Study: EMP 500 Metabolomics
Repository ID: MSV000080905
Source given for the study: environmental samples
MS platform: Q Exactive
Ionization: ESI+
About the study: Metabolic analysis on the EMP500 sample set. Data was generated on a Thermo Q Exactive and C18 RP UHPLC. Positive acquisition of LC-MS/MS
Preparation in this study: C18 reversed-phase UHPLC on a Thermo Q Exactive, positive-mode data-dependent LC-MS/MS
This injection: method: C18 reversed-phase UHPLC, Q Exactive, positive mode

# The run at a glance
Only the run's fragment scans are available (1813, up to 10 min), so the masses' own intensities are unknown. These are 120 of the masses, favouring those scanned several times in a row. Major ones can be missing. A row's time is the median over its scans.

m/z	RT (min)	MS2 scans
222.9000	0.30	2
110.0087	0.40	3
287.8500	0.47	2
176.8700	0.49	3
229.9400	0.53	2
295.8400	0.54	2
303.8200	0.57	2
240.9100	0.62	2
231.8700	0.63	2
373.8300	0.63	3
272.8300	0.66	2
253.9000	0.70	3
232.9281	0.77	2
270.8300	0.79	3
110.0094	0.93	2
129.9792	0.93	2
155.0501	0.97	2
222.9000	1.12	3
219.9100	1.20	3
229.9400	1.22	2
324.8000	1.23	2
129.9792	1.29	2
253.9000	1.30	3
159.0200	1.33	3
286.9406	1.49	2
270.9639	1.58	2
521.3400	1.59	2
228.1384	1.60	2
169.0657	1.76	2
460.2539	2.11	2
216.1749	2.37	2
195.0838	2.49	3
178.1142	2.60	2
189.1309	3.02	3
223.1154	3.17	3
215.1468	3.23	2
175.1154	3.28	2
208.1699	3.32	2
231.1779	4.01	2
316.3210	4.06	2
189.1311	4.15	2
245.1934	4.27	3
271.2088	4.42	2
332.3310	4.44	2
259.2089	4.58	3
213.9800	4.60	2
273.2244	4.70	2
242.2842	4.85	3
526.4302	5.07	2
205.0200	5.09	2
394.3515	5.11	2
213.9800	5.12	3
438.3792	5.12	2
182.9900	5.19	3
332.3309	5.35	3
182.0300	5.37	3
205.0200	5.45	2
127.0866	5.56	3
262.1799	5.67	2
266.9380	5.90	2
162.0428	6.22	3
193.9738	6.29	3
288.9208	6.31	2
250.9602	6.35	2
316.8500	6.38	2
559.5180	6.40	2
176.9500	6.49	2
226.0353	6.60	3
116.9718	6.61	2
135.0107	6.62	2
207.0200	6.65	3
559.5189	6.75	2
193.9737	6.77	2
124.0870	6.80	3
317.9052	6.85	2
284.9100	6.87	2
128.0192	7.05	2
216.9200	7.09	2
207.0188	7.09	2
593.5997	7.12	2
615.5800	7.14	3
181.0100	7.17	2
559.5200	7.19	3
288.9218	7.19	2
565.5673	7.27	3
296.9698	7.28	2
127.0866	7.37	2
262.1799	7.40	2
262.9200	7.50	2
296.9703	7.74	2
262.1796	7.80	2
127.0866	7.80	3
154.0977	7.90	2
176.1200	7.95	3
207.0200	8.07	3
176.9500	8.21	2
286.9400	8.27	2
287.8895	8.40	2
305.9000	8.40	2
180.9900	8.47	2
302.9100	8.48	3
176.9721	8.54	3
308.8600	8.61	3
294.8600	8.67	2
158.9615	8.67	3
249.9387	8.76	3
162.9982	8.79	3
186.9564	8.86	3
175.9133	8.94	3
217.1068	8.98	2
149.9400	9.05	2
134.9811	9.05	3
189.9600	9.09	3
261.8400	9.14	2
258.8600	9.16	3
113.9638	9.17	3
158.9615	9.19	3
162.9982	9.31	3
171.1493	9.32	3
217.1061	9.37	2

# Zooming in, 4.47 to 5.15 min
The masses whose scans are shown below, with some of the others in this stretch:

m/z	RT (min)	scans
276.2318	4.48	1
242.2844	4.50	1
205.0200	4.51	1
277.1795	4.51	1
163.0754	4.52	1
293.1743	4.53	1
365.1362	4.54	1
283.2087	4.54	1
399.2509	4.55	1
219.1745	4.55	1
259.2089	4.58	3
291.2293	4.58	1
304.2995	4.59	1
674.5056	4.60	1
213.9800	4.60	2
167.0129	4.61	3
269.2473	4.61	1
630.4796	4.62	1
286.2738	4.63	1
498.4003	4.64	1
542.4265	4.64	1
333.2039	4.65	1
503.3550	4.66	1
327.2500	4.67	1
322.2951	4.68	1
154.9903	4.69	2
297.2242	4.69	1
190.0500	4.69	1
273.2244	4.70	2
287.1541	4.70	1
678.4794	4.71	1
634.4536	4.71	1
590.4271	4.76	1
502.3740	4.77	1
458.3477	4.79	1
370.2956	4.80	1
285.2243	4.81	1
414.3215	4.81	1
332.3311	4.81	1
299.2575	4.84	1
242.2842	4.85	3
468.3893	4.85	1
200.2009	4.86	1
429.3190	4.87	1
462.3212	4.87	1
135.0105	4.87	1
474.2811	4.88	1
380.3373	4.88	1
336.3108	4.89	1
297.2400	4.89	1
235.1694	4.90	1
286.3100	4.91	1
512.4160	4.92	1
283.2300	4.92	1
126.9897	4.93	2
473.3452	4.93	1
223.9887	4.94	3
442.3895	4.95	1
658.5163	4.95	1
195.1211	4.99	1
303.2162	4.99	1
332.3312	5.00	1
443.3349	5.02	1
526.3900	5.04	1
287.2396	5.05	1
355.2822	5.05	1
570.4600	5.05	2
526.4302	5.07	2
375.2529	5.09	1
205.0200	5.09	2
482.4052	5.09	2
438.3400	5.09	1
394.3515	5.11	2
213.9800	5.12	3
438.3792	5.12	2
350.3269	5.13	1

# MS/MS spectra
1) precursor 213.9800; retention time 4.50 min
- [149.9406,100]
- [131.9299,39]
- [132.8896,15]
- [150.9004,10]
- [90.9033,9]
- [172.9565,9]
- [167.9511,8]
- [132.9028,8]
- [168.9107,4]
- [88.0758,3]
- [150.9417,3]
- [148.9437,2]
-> Likely inorganic or metal-containing ion. Confidence 0.80.

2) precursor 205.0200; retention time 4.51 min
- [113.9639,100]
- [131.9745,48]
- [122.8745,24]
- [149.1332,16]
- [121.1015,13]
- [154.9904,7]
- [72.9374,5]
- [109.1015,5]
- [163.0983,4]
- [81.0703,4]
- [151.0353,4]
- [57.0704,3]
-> Probably not a sample metabolite as such: iron adduct ion, FeC4H13N4S+. Confidence 0.58.

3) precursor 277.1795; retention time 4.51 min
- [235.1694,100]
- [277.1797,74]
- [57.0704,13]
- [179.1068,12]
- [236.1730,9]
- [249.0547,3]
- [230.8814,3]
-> Tentatively (2,6-ditert-butyl-4-formylphenyl) acetate, CC(=O)Oc1c(C(C)(C)C)cc(C=O)cc1C(C)(C)C or a related isomer (C17H24O3, [M+H]+). Confidence 0.50.
Chance of each structure for C17H24O3 [M+H]+:
  (2,6-ditert-butyl-4-formylphenyl) acetate, CC(=O)Oc1c(C(C)(C)C)cc(C=O)cc1C(C)(C)C: 0.27
  (2,4-ditert-butyl-6-formylphenyl) acetate, CC(=O)Oc1c(C=O)cc(C(C)(C)C)cc1C(C)(C)C: 0.05
  (3,6-ditert-butyl-2-formylphenyl) acetate, CC(=O)Oc1c(C(C)(C)C)ccc(C(C)(C)C)c1C=O: 0.03
  CC(=O)OC=C1C=C(C(C)(C)C)C(=O)C(C(C)(C)C)=C1: 0.03
  other: 0.62
Peak assignments:
  277.1797 = C17H25O3+ (precursor)
  235.1694 = C15H23O2+
  179.1068 = C11H15O2+
  57.0704 = C4H9+

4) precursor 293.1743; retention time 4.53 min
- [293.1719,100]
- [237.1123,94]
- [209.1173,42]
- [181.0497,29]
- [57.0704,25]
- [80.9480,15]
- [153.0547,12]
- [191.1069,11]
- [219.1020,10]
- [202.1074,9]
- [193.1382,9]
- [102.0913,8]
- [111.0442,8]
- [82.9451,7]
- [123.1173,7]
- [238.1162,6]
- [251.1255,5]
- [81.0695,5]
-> Mass differences fit C4H8 to 237.1123. Candidate ion formulas, none certain: C17H25O4+, score 0.60. If right, neutral C17H24O4, [M+H]+. Assuming C17H25O4+: assigned product ions: 237.1123 C13H17O4+, 219.1020 C13H15O3+, 209.1173 C12H17O3+, 191.1069 C12H15O2+, 181.0497 C9H9O4+, 153.0547 C8H9O3+, 123.1173 C9H15+, 111.0442 C6H7O2+, 81.0695 C6H9+, 57.0704 C4H9+.

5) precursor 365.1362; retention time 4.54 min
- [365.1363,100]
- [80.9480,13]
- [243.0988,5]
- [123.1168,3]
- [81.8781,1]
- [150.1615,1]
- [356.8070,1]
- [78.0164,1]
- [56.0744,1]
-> Tentative composition C20H22NaO5+.

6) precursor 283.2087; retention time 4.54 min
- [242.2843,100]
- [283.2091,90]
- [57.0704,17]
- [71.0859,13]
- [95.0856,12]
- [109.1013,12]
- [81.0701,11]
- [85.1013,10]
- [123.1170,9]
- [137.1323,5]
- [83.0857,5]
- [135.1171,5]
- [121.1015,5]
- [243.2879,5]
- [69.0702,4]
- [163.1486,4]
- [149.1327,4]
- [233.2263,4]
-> Not annotated.

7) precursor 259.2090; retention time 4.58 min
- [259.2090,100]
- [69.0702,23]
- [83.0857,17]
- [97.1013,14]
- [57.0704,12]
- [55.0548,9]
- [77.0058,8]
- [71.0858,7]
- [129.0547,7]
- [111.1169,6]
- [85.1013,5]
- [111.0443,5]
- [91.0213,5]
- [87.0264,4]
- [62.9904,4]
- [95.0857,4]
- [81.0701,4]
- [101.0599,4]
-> Tentative composition C15H31OS+. Confidence 0.59.
Chance of each structure for C15H30OS [M+H]+:
  1-sulfinylpentadecane, CCCCCCCCCCCCCCC=S=O: 0.10
  other: 0.90
Peak assignments:
  259.2090 = C15H31OS+ (precursor)
  111.1169 = C8H15+
  97.1013 = C7H13+
  95.0857 = C7H11+
  91.0213 = C3H7OS+
  87.0264 = C4H7S+
  85.1013 = C6H13+
  83.0857 = C6H11+
  81.0701 = C6H9+
  77.0058 = C2H5OS+
  71.0858 = C5H11+
  69.0702 = C5H9+
  62.9904 = CH3OS+
  57.0704 = C4H9+
  55.0548 = C4H7+

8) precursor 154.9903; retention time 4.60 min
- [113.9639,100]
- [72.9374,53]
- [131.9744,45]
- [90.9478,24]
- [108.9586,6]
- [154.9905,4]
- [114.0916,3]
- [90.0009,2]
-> Likely inorganic or metal-containing ion. Confidence 0.80.

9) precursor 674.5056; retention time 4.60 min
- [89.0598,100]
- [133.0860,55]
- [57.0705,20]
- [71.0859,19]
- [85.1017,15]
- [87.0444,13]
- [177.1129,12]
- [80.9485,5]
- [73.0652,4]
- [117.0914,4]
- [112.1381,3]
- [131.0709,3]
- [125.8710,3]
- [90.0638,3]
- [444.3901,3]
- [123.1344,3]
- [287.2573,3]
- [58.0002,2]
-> Tentatively CCCCCCCCCCCOCCOCCOCCOCCOCCOCCOCCOCCOCCOCCOCCO or a related isomer (C33H68O12, [M+NH4]+). Confidence 0.66. Likely class: Organooxygen compounds.
Peak assignments:
  177.1129 = C8H17O4+
  133.0860 = C6H13O3+
  89.0598 = C4H9O2+
  87.0444 = C4H7O2+
  85.1017 = C6H13+
  73.0652 = C4H9O+
  71.0859 = C5H11+
  57.0705 = C4H9+

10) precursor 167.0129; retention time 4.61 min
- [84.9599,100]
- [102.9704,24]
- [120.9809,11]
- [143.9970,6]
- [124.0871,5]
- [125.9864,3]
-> Probably not a sample metabolite as such: calcium adduct ion, CaC5H7N2O2+. Confidence 0.89.

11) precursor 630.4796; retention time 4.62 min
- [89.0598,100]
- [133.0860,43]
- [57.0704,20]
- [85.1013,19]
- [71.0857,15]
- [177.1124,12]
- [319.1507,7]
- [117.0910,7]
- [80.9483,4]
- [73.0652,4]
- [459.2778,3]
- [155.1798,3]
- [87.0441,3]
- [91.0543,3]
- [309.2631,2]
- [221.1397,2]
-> Tentatively CCCCCCCCCCCOCCOCCOCCOCCOCCOCCOCCOCCOCCOCCO or a related isomer (C31H64O11, [M+NH4]+). Confidence 0.60. Likely class: Organooxygen compounds.
Peak assignments:
  177.1124 = C8H17O4+
  133.0860 = C6H13O3+
  117.0910 = C6H13O2+
  89.0598 = C4H9O2+
  85.1013 = C6H13+
  71.0857 = C5H11+
  57.0704 = C4H9+

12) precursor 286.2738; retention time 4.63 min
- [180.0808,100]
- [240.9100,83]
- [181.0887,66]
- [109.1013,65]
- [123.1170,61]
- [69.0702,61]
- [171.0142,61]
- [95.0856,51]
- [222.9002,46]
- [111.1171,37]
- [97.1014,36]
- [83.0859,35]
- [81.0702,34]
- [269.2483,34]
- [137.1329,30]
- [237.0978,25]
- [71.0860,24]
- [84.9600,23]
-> Tentative composition C17H36NO2+. Confidence 0.65.
Peak assignments:
  269.2483 = C17H33O2+
  137.1329 = C10H17+
  123.1170 = C9H15+
  111.1171 = C8H15+
  109.1013 = C8H13+
  97.1014 = C7H13+
  95.0856 = C7H11+
  83.0859 = C6H11+
  81.0702 = C6H9+
  71.0860 = C5H11+
  69.0702 = C5H9+

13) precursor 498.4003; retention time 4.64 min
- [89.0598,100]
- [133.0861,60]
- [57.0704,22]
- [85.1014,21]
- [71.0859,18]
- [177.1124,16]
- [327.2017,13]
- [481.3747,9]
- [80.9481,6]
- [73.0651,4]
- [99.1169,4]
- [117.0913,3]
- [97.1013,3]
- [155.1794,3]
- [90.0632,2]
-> Tentatively CCCCCCCCCCCOCCOCCOCCOCCOCCOCCOCCO or a related isomer (C25H52O8, [M+NH4]+). Confidence 0.54. Likely class: Organooxygen compounds.
Peak assignments:
  481.3747 = C25H53O8+
  327.2017 = C14H31O8+
  177.1124 = C8H17O4+
  133.0861 = C6H13O3+
  89.0598 = C4H9O2+
  85.1014 = C6H13+
  73.0651 = C4H9O+
  71.0859 = C5H11+
  57.0704 = C4H9+

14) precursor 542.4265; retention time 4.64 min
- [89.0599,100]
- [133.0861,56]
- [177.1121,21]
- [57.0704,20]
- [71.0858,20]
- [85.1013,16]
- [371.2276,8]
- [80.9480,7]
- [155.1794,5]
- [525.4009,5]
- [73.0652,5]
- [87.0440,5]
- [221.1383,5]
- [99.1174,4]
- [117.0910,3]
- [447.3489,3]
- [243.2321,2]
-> Tentatively CCCCCCCCCCCOCCOCCOCCOCCOCCOCCOCCOCCO or a related isomer (C27H56O9, [M+NH4]+). Confidence 0.60. Likely class: Organooxygen compounds.
Peak assignments:
  525.4009 = C27H57O9+
  371.2276 = C16H35O9+
  221.1383 = C10H21O5+
  177.1121 = C8H17O4+
  155.1794 = C11H23+
  133.0861 = C6H13O3+
  99.1174 = C7H15+
  89.0599 = C4H9O2+
  87.0440 = C4H7O2+
  85.1013 = C6H13+
  73.0652 = C4H9O+
  71.0858 = C5H11+
  57.0704 = C4H9+

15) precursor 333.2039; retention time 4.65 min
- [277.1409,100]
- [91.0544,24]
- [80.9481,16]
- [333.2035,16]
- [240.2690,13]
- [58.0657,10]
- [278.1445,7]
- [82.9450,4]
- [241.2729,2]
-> Likely formula C18H30O4 ([M+Na]+, ion C18H30NaO4+). Confidence 0.90.
Peak assignments:
  333.2035 = C18H30NaO4+ (precursor)
  277.1409 = C14H22NaO4+
  91.0544 = C7H7+

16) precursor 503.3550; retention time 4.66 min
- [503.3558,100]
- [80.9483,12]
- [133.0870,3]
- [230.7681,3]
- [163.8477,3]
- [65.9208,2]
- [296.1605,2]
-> Appears at about the same time as scan 13, and the two masses fit one molecule, C25H52O8, as [M+NH4]+ there and [M+Na]+ here. The ion is then C25H52NaO8+.

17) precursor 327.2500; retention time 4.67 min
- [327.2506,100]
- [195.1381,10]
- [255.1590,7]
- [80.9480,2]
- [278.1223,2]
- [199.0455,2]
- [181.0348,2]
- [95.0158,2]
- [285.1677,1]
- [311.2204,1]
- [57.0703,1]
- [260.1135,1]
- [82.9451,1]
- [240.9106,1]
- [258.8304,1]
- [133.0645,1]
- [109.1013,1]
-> No annotation.

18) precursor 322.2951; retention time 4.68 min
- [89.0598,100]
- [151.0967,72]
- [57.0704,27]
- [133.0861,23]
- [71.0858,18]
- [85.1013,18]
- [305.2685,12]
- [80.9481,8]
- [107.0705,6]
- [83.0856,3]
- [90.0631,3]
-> Likely 2-[2-(2-undecoxyethoxy)ethoxy]ethanol, CCCCCCCCCCCOCCOCCOCCO or a close isomer (C17H36O4, [M+NH4]+). Confidence 0.72. Likely class: Organooxygen compounds.
Peak assignments:
  305.2685 = C17H37O4+
  151.0967 = C6H15O4+
  107.0705 = C4H11O3+
  85.1013 = C6H13+
  71.0858 = C5H11+
  57.0704 = C4H9+

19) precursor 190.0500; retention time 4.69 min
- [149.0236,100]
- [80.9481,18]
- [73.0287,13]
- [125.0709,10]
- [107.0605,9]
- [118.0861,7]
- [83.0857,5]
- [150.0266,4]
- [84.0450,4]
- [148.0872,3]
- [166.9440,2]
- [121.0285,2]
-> Tentative composition C10H8NO3+. This ion alone may not settle the call. Confidence 0.86.
Peak assignments:
  149.0236 = C8H5O3+

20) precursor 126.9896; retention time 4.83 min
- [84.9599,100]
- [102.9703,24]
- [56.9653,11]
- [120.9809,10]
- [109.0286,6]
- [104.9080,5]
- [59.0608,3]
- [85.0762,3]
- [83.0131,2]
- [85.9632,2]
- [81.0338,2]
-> Likely inorganic or metal-containing ion. Confidence 0.80.

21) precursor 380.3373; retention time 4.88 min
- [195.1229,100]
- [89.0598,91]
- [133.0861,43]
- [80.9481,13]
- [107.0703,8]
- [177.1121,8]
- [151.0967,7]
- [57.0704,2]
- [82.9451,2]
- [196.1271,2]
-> Tentatively 3,6,9,12-Tetraoxatetracosan-1-ol, CCCCCCCCCCCCOCCOCCOCCOCCO or a related isomer (C20H42O5, [M+NH4]+). Confidence 0.69. Likely class: Organooxygen compounds.
Peak assignments:
  195.1229 = C8H19O5+
  151.0967 = C6H15O4+
  107.0703 = C4H11O3+

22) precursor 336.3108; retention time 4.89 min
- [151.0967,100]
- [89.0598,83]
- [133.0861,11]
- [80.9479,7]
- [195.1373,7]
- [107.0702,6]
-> Likely Triethylene Glycol Monododecyl Ether, CCCCCCCCCCCCOCCOCCOCCO or a close isomer (C18H38O4, [M+NH4]+). Confidence 0.78. Likely class: Organooxygen compounds.
Peak assignments:
  151.0967 = C6H15O4+
  107.0702 = C4H11O3+

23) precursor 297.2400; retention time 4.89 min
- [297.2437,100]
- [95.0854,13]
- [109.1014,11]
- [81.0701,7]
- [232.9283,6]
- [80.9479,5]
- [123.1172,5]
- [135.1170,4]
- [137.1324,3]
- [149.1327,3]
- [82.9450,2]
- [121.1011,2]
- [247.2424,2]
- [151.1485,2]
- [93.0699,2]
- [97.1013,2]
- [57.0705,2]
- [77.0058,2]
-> No confident match or formula.

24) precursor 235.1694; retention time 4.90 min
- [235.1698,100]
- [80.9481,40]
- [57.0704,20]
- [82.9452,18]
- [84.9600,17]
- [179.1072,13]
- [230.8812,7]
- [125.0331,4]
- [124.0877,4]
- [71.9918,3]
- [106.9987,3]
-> Tentative composition C15H23O2+.

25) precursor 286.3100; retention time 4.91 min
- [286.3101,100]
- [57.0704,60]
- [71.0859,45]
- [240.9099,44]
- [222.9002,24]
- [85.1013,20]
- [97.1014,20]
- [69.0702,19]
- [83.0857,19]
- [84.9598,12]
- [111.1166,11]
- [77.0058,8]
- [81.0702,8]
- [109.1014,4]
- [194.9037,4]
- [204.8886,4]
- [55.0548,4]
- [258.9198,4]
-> Tentative composition C18H40NO+. Confidence 0.58.
Peak assignments:
  286.3101 = C18H40NO+ (precursor)
  111.1166 = C8H15+
  109.1014 = C8H13+
  97.1014 = C7H13+
  85.1013 = C6H13+
  83.0857 = C6H11+
  81.0702 = C6H9+
  71.0859 = C5H11+
  69.0702 = C5H9+
  57.0704 = C4H9+
  55.0548 = C4H7+

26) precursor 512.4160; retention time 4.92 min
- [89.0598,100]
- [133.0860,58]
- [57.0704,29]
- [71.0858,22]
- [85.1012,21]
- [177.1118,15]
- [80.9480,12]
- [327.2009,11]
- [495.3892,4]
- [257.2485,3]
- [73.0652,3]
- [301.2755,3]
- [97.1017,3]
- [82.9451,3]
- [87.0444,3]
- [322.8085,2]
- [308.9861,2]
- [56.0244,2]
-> Tentatively Dodecylheptaglycol, CCCCCCCCCCCCOCCOCCOCCOCCOCCOCCOCCO or a related isomer (C26H54O8, [M+NH4]+). Confidence 0.53. Likely class: Organooxygen compounds.
Peak assignments:
  495.3892 = C26H55O8+
  327.2009 = C14H31O8+
  177.1118 = C8H17O4+
  133.0860 = C6H13O3+
  89.0598 = C4H9O2+
  85.1012 = C6H13+
  71.0858 = C5H11+
  57.0704 = C4H9+

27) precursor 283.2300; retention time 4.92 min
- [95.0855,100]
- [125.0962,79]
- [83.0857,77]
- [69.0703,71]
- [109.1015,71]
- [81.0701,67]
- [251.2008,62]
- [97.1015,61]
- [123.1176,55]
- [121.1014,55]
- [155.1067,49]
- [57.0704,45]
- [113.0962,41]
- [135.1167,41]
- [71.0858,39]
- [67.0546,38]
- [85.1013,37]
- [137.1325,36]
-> Unknown.

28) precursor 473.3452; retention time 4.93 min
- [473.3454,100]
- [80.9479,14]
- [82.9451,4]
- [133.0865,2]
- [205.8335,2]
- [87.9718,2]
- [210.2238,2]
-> The ion is C24H50NaO7+. This ion alone may not settle the call.

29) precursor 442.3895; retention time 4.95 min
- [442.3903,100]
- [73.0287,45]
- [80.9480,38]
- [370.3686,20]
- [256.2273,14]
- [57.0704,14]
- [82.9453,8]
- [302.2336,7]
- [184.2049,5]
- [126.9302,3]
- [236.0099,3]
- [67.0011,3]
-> Tentative composition C26H52NO4+. A better scan would help confirm this. Confidence 0.88.
Peak assignments:
  442.3903 = C26H52NO4+ (precursor)
  370.3686 = C23H48NO2+
  302.2336 = C16H32NO4+
  256.2273 = C15H30NO2+
  73.0287 = C3H5O2+
  57.0704 = C4H9+

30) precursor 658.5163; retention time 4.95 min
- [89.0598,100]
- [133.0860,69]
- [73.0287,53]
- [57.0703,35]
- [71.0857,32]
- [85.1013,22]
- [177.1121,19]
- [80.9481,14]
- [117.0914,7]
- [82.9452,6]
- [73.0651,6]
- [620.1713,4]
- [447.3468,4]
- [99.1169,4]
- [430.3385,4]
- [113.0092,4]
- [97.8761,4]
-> No confident match or formula.

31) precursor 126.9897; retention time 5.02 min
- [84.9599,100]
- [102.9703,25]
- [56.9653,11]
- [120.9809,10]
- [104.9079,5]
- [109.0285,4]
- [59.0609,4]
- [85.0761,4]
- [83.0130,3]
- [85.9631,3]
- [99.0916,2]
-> Likely inorganic or metal-containing ion. Confidence 0.80.

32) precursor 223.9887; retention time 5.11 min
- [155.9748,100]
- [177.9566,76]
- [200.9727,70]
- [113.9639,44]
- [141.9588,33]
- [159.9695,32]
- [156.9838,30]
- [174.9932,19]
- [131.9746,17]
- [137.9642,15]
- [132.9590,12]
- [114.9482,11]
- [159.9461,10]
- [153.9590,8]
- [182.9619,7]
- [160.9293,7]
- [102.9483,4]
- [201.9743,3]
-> Likely inorganic or metal-containing ion. Confidence 0.80.

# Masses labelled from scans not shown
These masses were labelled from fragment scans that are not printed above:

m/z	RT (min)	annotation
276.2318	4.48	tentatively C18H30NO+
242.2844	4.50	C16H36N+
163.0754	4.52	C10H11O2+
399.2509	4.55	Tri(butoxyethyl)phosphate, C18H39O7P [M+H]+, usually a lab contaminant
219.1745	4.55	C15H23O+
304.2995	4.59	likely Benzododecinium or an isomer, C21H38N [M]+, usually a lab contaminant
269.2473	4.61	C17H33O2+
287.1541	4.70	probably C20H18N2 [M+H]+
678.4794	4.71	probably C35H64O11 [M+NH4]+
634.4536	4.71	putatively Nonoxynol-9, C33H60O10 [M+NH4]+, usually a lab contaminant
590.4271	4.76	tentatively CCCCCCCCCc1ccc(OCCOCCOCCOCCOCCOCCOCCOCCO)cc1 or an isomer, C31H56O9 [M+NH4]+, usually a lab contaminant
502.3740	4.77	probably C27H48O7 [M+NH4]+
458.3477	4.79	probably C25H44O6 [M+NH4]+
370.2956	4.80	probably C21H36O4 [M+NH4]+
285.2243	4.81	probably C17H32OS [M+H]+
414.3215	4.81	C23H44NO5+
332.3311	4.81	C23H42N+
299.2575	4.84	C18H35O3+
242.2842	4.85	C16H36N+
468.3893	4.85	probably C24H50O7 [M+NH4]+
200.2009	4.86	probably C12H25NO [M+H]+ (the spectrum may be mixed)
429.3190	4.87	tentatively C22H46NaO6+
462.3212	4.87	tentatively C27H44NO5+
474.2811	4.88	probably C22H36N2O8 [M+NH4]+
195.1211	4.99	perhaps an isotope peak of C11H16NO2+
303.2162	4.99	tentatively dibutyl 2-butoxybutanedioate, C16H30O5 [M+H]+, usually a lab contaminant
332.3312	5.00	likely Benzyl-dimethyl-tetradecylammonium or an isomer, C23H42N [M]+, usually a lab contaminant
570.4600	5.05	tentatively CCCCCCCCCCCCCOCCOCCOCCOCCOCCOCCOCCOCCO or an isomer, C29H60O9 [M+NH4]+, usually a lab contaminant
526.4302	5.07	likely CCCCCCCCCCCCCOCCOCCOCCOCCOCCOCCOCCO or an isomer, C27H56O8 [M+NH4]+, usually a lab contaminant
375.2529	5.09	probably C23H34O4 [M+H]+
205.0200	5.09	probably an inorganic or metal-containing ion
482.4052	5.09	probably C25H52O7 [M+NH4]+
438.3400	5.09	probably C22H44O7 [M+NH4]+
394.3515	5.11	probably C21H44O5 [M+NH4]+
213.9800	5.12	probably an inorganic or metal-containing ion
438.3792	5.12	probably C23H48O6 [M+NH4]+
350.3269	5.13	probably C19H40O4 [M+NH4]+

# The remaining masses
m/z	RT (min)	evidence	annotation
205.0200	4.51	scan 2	probably an iron adduct ion
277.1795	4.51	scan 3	tentatively (2,6-ditert-butyl-4-formylphenyl) acetate or an isomer, C17H24O3 [M+H]+, usually a lab contaminant
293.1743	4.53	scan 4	no label
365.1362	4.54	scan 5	tentatively C20H22NaO5+
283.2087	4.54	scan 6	no label
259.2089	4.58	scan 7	tentatively C15H31OS+
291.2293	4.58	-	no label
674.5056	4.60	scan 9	tentatively CCCCCCCCCCCOCCOCCOCCOCCOCCOCCOCCOCCOCCOCCOCCO or an isomer, C33H68O12 [M+NH4]+, usually a lab contaminant
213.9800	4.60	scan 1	probably an inorganic or metal-containing ion
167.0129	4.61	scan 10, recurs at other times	probably a calcium adduct ion (perhaps background, or a peak's tail)
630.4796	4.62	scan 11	tentatively CCCCCCCCCCCOCCOCCOCCOCCOCCOCCOCCOCCOCCOCCO or an isomer, C31H64O11 [M+NH4]+, usually a lab contaminant
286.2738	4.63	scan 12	tentatively C17H36NO2+
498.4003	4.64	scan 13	tentatively CCCCCCCCCCCOCCOCCOCCOCCOCCOCCOCCO or an isomer, C25H52O8 [M+NH4]+, usually a lab contaminant
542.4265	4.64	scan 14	tentatively CCCCCCCCCCCOCCOCCOCCOCCOCCOCCOCCOCCO or an isomer, C27H56O9 [M+NH4]+, usually a lab contaminant
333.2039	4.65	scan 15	probably C18H30O4 [M+Na]+
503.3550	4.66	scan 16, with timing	probably [M+Na]+ of the molecule that gives 498.4003 (tentatively CCCCCCCCCCCOCCOCCOCCOCCOCCOCCOCCO or an isomer), usually a lab contaminant
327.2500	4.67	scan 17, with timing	probably [M+Na]+ of the molecule that gives 322.2951 (likely 2-[2-(2-undecoxyethoxy)ethoxy]ethanol or an isomer), usually a lab contaminant
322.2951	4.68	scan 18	likely 2-[2-(2-undecoxyethoxy)ethoxy]ethanol or an isomer, C17H36O4 [M+NH4]+, usually a lab contaminant
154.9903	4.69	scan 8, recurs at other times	probably an inorganic or metal-containing ion (perhaps background, or a peak's tail)
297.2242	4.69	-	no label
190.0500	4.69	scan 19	tentatively C10H8NO3+
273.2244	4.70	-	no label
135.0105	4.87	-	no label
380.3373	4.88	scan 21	tentatively 3,6,9,12-Tetraoxatetracosan-1-ol or an isomer, C20H42O5 [M+NH4]+, usually a lab contaminant
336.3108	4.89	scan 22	likely Triethylene Glycol Monododecyl Ether or an isomer, C18H38O4 [M+NH4]+, usually a lab contaminant
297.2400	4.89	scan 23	no label
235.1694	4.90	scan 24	tentatively C15H23O2+
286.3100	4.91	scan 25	tentatively C18H40NO+
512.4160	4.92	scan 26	tentatively Dodecylheptaglycol or an isomer, C26H54O8 [M+NH4]+, usually a lab contaminant
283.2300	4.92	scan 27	no label
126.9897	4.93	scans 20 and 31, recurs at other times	probably an inorganic or metal-containing ion (perhaps background, or a peak's tail)
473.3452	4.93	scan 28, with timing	probably [M+Na]+ of the molecule that gives 468.3893 (C24H50O7)
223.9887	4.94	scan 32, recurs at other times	probably an inorganic or metal-containing ion (perhaps background, or a peak's tail)
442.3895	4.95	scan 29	tentatively C26H52NO4+
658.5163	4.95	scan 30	no label
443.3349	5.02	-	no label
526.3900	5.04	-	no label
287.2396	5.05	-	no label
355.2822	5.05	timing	probably [M+Na]+ of the molecule that gives 350.3269 (C19H40O4)

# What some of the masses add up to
- At 4.64 min, 2 masses probably come from one molecule, tentatively CCCCCCCCCCCOCCOCCOCCOCCOCCOCCOCCO or an isomer (C25H52O8), usually a lab contaminant: 498.4003 [M+NH4]+ and 503.3550 [M+Na]+.
- At 4.68 min, 2 masses probably come from one molecule, likely 2-[2-(2-undecoxyethoxy)ethoxy]ethanol or an isomer (C17H36O4), usually a lab contaminant: 322.2951 [M+NH4]+ and 327.2500 [M+Na]+.
- At 4.85 min, 2 masses probably come from one molecule, C24H50O7: 468.3893 [M+NH4]+ and 473.3452 [M+Na]+.
- At 5.13 min, 2 masses probably come from one molecule, C19H40O4: 350.3269 [M+NH4]+ and 355.2822 [M+Na]+.